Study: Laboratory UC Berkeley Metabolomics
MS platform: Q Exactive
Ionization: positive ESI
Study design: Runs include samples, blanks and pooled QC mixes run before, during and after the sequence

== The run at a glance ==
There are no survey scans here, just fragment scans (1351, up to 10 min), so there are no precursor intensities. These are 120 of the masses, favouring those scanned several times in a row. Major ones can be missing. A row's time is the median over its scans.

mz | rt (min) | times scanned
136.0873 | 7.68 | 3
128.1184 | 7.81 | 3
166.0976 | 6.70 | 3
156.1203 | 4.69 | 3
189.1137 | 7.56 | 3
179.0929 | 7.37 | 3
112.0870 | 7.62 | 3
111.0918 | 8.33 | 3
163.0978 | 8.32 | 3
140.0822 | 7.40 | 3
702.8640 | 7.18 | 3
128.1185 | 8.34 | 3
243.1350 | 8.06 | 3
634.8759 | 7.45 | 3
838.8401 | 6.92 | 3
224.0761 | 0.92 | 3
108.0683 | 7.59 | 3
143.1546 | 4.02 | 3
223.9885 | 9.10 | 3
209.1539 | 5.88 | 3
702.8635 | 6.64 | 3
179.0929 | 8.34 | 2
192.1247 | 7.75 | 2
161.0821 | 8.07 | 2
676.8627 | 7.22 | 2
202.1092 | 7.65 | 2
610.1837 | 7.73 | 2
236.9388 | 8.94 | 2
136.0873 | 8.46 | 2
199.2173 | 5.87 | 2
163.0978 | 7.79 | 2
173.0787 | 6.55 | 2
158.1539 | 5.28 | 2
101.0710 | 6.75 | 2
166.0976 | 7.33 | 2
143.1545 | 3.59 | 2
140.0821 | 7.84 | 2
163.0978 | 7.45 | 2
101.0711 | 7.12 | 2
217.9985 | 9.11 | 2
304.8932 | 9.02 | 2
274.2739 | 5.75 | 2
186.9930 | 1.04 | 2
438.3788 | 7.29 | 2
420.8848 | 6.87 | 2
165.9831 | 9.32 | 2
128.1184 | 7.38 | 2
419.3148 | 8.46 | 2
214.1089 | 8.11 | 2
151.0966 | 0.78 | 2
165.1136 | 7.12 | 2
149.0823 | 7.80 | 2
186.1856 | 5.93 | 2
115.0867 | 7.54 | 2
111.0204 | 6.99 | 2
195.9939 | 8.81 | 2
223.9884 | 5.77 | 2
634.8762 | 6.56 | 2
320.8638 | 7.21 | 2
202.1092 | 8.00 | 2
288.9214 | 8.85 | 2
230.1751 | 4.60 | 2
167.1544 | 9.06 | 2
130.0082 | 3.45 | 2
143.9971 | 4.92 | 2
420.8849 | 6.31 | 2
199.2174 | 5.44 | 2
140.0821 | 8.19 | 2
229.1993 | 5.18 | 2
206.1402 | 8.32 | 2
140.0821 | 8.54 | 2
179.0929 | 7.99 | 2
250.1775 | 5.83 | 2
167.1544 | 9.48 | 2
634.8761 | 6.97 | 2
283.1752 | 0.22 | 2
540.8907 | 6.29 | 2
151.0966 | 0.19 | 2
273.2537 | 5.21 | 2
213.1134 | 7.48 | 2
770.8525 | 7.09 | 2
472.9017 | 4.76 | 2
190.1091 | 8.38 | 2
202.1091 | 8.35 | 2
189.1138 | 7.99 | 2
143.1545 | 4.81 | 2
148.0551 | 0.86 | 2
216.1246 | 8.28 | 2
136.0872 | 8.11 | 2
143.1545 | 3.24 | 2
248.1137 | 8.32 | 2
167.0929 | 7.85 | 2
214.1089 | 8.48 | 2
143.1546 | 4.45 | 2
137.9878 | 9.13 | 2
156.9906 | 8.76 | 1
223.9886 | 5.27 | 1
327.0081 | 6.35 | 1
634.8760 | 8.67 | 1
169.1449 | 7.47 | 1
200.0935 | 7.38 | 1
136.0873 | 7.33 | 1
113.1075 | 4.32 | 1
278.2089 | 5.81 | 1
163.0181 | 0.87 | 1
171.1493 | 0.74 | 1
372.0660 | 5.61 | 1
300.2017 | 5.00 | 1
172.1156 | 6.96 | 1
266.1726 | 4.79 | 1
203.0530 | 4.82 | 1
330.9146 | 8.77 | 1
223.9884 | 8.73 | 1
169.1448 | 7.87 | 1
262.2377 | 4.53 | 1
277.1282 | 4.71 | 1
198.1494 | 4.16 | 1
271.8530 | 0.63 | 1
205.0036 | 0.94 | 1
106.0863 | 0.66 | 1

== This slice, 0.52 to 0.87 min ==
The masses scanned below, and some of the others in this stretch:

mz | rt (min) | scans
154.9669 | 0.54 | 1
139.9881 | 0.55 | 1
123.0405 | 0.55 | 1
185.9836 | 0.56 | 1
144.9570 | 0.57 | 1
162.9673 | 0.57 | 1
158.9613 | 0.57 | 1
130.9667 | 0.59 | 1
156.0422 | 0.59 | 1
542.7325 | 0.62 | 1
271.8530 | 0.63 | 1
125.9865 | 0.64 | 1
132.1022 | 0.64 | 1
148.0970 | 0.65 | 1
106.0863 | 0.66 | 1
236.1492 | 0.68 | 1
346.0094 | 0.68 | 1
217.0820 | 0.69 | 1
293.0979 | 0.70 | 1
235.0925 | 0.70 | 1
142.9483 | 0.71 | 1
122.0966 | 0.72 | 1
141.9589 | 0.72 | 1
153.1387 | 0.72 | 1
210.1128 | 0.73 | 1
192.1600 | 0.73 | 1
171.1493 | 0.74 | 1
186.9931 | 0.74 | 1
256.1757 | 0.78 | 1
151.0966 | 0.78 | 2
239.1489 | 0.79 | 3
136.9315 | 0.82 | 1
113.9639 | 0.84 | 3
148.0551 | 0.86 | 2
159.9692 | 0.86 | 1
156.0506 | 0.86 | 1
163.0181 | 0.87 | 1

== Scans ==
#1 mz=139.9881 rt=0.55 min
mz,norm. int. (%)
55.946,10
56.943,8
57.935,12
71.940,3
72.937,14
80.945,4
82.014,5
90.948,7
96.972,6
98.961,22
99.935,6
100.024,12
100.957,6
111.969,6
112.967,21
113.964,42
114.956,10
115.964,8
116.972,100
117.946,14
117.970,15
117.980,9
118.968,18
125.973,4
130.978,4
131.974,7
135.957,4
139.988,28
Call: Likely inorganic or metal-containing ion.

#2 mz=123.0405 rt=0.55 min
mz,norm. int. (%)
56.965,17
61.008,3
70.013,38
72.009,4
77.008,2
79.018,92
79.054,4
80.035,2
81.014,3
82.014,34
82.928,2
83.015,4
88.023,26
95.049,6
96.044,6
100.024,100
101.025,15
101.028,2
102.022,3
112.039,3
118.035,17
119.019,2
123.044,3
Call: Probably not a sample metabolite as such: magnesium adduct ion, MgC4H7N2O+. This scan alone may not settle the call.

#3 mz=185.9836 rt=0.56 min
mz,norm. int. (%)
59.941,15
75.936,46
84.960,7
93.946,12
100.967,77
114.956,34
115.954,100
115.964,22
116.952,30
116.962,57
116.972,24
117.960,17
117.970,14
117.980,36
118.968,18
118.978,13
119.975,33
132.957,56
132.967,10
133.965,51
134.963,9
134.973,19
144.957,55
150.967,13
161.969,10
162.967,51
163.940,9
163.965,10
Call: Likely inorganic or metal-containing ion.

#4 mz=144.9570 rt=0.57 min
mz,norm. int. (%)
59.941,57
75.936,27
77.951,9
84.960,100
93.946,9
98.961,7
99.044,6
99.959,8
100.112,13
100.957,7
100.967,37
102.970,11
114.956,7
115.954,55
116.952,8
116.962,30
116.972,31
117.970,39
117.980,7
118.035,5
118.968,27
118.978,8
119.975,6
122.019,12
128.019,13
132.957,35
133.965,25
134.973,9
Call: Likely inorganic or metal-containing ion.

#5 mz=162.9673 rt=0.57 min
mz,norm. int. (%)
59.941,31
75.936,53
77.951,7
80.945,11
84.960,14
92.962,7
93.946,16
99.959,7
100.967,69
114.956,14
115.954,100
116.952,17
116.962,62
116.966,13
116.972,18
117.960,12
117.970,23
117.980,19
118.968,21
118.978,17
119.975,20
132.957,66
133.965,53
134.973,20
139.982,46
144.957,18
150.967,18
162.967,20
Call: Likely inorganic or metal-containing ion.

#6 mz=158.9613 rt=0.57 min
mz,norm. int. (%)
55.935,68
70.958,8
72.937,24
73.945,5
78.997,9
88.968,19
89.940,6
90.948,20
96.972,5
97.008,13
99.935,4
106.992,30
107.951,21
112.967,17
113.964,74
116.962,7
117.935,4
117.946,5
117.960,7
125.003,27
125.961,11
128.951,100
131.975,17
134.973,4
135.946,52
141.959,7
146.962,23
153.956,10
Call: Likely salt cluster ion.

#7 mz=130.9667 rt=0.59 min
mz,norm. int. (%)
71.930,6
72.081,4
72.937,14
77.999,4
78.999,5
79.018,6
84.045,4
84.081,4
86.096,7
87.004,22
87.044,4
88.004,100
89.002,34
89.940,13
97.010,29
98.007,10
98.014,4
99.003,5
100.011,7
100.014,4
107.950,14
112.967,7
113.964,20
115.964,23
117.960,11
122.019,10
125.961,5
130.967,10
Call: Probably not a sample metabolite as such: iron adduct ion, FeC2H5NO2+. This scan alone may not settle the call.

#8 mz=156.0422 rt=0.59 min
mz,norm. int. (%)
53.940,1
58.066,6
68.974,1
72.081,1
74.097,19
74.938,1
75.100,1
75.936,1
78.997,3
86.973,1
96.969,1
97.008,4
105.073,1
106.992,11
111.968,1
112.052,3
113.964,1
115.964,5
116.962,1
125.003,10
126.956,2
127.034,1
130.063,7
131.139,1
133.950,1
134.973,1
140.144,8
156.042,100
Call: Mass differences fit CO2 to 112.052, H3PO4 to 58.066. Small ions: 58.066 C3H8N+.

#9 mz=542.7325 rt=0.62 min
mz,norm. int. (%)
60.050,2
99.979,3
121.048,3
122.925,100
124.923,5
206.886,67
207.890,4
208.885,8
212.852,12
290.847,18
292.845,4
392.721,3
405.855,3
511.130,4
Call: Likely inorganic or metal-containing ion. This scan alone may not settle the call.

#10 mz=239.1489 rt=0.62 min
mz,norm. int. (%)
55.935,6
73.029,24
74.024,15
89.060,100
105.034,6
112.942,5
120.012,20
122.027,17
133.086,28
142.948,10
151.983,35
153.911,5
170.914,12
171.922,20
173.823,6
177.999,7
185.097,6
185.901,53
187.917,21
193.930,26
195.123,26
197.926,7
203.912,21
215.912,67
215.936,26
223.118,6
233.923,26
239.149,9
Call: [M+H]+ of C10H22O6; a weak lead is pentaethylene glycol, OCCOCCOCCOCCOCCO or something close to it. Some main peaks are unassigned, so the spectrum may be mixed.

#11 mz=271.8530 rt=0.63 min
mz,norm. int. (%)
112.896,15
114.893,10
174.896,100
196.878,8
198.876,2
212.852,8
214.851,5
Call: Likely inorganic or metal-containing ion.

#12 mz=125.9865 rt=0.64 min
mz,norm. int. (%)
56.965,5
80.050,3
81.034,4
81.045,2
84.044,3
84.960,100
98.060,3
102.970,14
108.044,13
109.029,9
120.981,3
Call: Probably not a sample metabolite as such: calcium adduct ion, CaC3H4NO2+.

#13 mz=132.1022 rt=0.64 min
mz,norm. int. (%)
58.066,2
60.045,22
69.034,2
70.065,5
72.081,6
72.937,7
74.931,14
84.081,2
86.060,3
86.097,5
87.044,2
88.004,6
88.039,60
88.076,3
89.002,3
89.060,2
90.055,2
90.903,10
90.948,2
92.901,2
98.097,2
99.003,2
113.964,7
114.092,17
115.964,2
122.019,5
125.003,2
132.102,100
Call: C6H14NO2+; most likely C6H13NO2 as [M+H]+. No structure assigned.
Peak formulas, by exact mass: 132.102 = C6H14NO2+ precursor; 114.092 = C6H12NO+ loss of H2O; 88.076 = C4H10NO+ loss of C2H4O; 88.039 = C3H6NO2+ loss of C3H8; 87.044 = C4H7O2+ loss of C2H7N; 86.097 = C5H12N+ loss of CH2O2; 86.060 = C4H8NO+ loss of C2H6O; 72.081 = C4H10N+ loss of C2H4O2; 70.065 = C4H8N+ loss of C2H6O2; 60.045 = C2H6NO+ loss of C4H8O

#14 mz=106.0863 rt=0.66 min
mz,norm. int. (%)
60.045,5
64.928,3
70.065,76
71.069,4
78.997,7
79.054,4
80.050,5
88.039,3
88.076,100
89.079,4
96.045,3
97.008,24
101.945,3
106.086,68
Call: Tentatively Diethanolamine, OCCNCCO (C4H11NO2, [M+H]+). This scan alone may not settle the call.
Peak formulas, by exact mass: 106.086 = C4H12NO2+ precursor; 88.076 = C4H10NO+ loss of H2O; 70.065 = C4H8N+ loss of 2 H2O; 60.045 = C2H6NO+ loss of C2H6O
Possible structures for C4H11NO2 [M+H]+ (probability): Diethanolamine, OCCNCCO 0.64; other 0.36

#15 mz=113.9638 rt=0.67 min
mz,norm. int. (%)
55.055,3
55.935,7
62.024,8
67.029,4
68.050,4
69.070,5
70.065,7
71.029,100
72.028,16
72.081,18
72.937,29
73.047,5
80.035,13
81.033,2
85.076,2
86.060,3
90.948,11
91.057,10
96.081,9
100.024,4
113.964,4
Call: Probably not a sample metabolite as such: iron adduct ion, FeC2H4NO+. This scan alone may not settle the call.

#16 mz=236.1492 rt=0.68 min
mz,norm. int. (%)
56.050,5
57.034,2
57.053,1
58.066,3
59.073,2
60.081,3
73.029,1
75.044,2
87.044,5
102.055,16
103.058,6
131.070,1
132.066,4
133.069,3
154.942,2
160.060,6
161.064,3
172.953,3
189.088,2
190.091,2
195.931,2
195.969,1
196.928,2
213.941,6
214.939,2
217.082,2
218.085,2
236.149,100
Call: Best ion formula, uncertain: C10H22NO5+.
Peak formulas, by exact mass: 236.149 = C10H22NO5+ precursor; 132.066 = C5H10NO3+; 131.070 = C6H11O3+; 102.055 = C4H8NO2+; 87.044 = C4H7O2+; 75.044 = C3H7O2+; 73.029 = C3H5O2+; 60.081 = C3H10N+; 58.066 = C3H8N+; 57.034 = C3H5O+; 56.050 = C3H6N+

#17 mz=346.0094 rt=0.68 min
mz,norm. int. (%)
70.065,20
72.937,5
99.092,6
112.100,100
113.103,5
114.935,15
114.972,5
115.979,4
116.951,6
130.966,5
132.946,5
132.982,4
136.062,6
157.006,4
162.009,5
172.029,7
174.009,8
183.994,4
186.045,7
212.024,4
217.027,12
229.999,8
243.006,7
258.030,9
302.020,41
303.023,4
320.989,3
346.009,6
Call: Mass differences fit CO2 to 302.020. Small ions: 99.092 C5H11N2+, 70.065 C4H8N+.

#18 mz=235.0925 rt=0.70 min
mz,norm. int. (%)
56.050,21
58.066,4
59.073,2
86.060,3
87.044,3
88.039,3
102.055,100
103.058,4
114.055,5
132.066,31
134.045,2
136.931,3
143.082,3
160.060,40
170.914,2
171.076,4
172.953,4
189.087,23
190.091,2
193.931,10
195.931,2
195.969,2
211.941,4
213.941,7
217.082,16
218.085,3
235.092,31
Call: Likely Ethylenediaminetriacetic acid, O=C(O)CNCCN(CC(=O)O)CC(=O)O (C8H14N2O6, [M+H]+). Likely class: Carboxylic acids and derivatives.
Peak formulas, by exact mass: 235.092 = C8H15N2O6+ precursor; 217.082 = C8H13N2O5+ loss of H2O; 189.087 = C7H13N2O4+ loss of CH2O2; 160.060 = C6H10NO4+ from *CCN(CC(=O)O)CC(=O)O; 132.066 = C5H10NO3+; 114.055 = C5H8NO2+; 102.055 = C4H8NO2+ from *CCNCC(=O)O; 56.050 = C3H6N+
Possible structures for C8H14N2O6 [M+H]+ (probability): Ethylenediaminetriacetic acid, O=C(O)CNCCN(CC(=O)O)CC(=O)O 0.70; other 0.30

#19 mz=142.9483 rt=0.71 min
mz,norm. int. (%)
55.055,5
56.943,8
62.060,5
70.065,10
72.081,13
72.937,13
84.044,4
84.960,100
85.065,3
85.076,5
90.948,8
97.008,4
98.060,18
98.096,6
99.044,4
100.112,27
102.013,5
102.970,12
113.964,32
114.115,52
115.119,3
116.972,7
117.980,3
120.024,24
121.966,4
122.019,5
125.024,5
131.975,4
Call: Unassigned.

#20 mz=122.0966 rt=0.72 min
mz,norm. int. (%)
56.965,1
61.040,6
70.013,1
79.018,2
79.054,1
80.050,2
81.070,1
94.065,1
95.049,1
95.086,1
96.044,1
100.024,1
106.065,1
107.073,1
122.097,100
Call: Best ion formula, uncertain: C8H12N+. This scan alone may not settle the call.

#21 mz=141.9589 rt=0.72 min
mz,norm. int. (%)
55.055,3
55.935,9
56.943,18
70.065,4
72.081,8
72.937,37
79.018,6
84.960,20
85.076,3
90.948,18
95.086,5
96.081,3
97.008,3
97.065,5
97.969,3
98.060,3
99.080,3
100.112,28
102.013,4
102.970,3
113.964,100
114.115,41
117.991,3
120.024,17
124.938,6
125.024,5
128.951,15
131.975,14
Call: Likely inorganic or metal-containing ion.

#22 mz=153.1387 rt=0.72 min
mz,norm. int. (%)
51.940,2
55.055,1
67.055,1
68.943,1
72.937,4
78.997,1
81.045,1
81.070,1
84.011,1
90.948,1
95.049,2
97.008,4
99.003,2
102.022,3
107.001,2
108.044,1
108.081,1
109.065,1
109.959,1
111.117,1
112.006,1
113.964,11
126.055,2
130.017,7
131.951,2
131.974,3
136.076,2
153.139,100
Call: Best ion formula, uncertain: C9H17N2+. This ion alone may not settle the call.

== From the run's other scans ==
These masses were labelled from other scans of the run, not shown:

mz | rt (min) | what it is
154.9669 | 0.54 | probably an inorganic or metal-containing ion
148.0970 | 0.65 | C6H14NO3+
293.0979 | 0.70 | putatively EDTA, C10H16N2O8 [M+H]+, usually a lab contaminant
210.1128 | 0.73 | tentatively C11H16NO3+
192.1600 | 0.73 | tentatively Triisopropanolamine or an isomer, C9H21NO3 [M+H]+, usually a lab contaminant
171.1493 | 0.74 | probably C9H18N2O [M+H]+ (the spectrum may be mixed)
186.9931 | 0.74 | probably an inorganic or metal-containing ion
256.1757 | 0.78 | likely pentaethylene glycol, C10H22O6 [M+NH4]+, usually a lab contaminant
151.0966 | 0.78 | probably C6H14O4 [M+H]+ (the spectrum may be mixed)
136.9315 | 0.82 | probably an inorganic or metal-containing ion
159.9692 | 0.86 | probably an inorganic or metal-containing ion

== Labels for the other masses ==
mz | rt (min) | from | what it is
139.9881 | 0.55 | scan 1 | probably an inorganic or metal-containing ion
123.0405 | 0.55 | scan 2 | probably a magnesium adduct ion
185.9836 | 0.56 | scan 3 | probably an inorganic or metal-containing ion
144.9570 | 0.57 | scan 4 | probably an inorganic or metal-containing ion
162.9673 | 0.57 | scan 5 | probably an inorganic or metal-containing ion
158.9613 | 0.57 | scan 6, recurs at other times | probably a salt cluster ion (perhaps background, or a peak's tail)
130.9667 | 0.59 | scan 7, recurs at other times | probably an iron adduct ion (perhaps background, or a peak's tail)
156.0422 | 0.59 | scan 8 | unknown
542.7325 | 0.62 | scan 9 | probably an inorganic or metal-containing ion
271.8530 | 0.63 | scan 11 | probably an inorganic or metal-containing ion
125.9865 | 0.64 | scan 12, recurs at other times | probably a calcium adduct ion (perhaps background, or a peak's tail)
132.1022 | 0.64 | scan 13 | probably C6H13NO2 [M+H]+
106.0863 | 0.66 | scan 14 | tentatively Diethanolamine, C4H11NO2 [M+H]+, usually a lab contaminant
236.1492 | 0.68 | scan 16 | tentatively C10H22NO5+
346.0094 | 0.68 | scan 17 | unknown
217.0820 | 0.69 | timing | probably [M+H-H2O]+ of the molecule that gives 235.0925 (likely Ethylenediaminetriacetic acid)
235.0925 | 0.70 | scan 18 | likely Ethylenediaminetriacetic acid, C8H14N2O6 [M+H]+
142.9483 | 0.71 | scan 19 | unknown
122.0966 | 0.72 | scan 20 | tentatively C8H12N+
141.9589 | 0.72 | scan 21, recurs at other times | probably an inorganic or metal-containing ion (perhaps background, or a peak's tail)
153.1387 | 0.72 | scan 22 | tentatively C9H17N2+
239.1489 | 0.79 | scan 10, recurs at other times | tentatively pentaethylene glycol or an isomer, C10H22O6 [M+H]+ (the spectrum may be mixed), usually a lab contaminant (perhaps background, or a peak's tail)
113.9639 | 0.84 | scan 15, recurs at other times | probably an iron adduct ion (perhaps background, or a peak's tail)
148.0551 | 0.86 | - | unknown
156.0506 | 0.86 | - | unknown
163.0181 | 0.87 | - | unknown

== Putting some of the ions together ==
- At 0.70 min, 2 masses probably come from one molecule, likely Ethylenediaminetriacetic acid (C8H14N2O6): 235.0925 [M+H]+ and 217.0820 [M+H-H2O]+.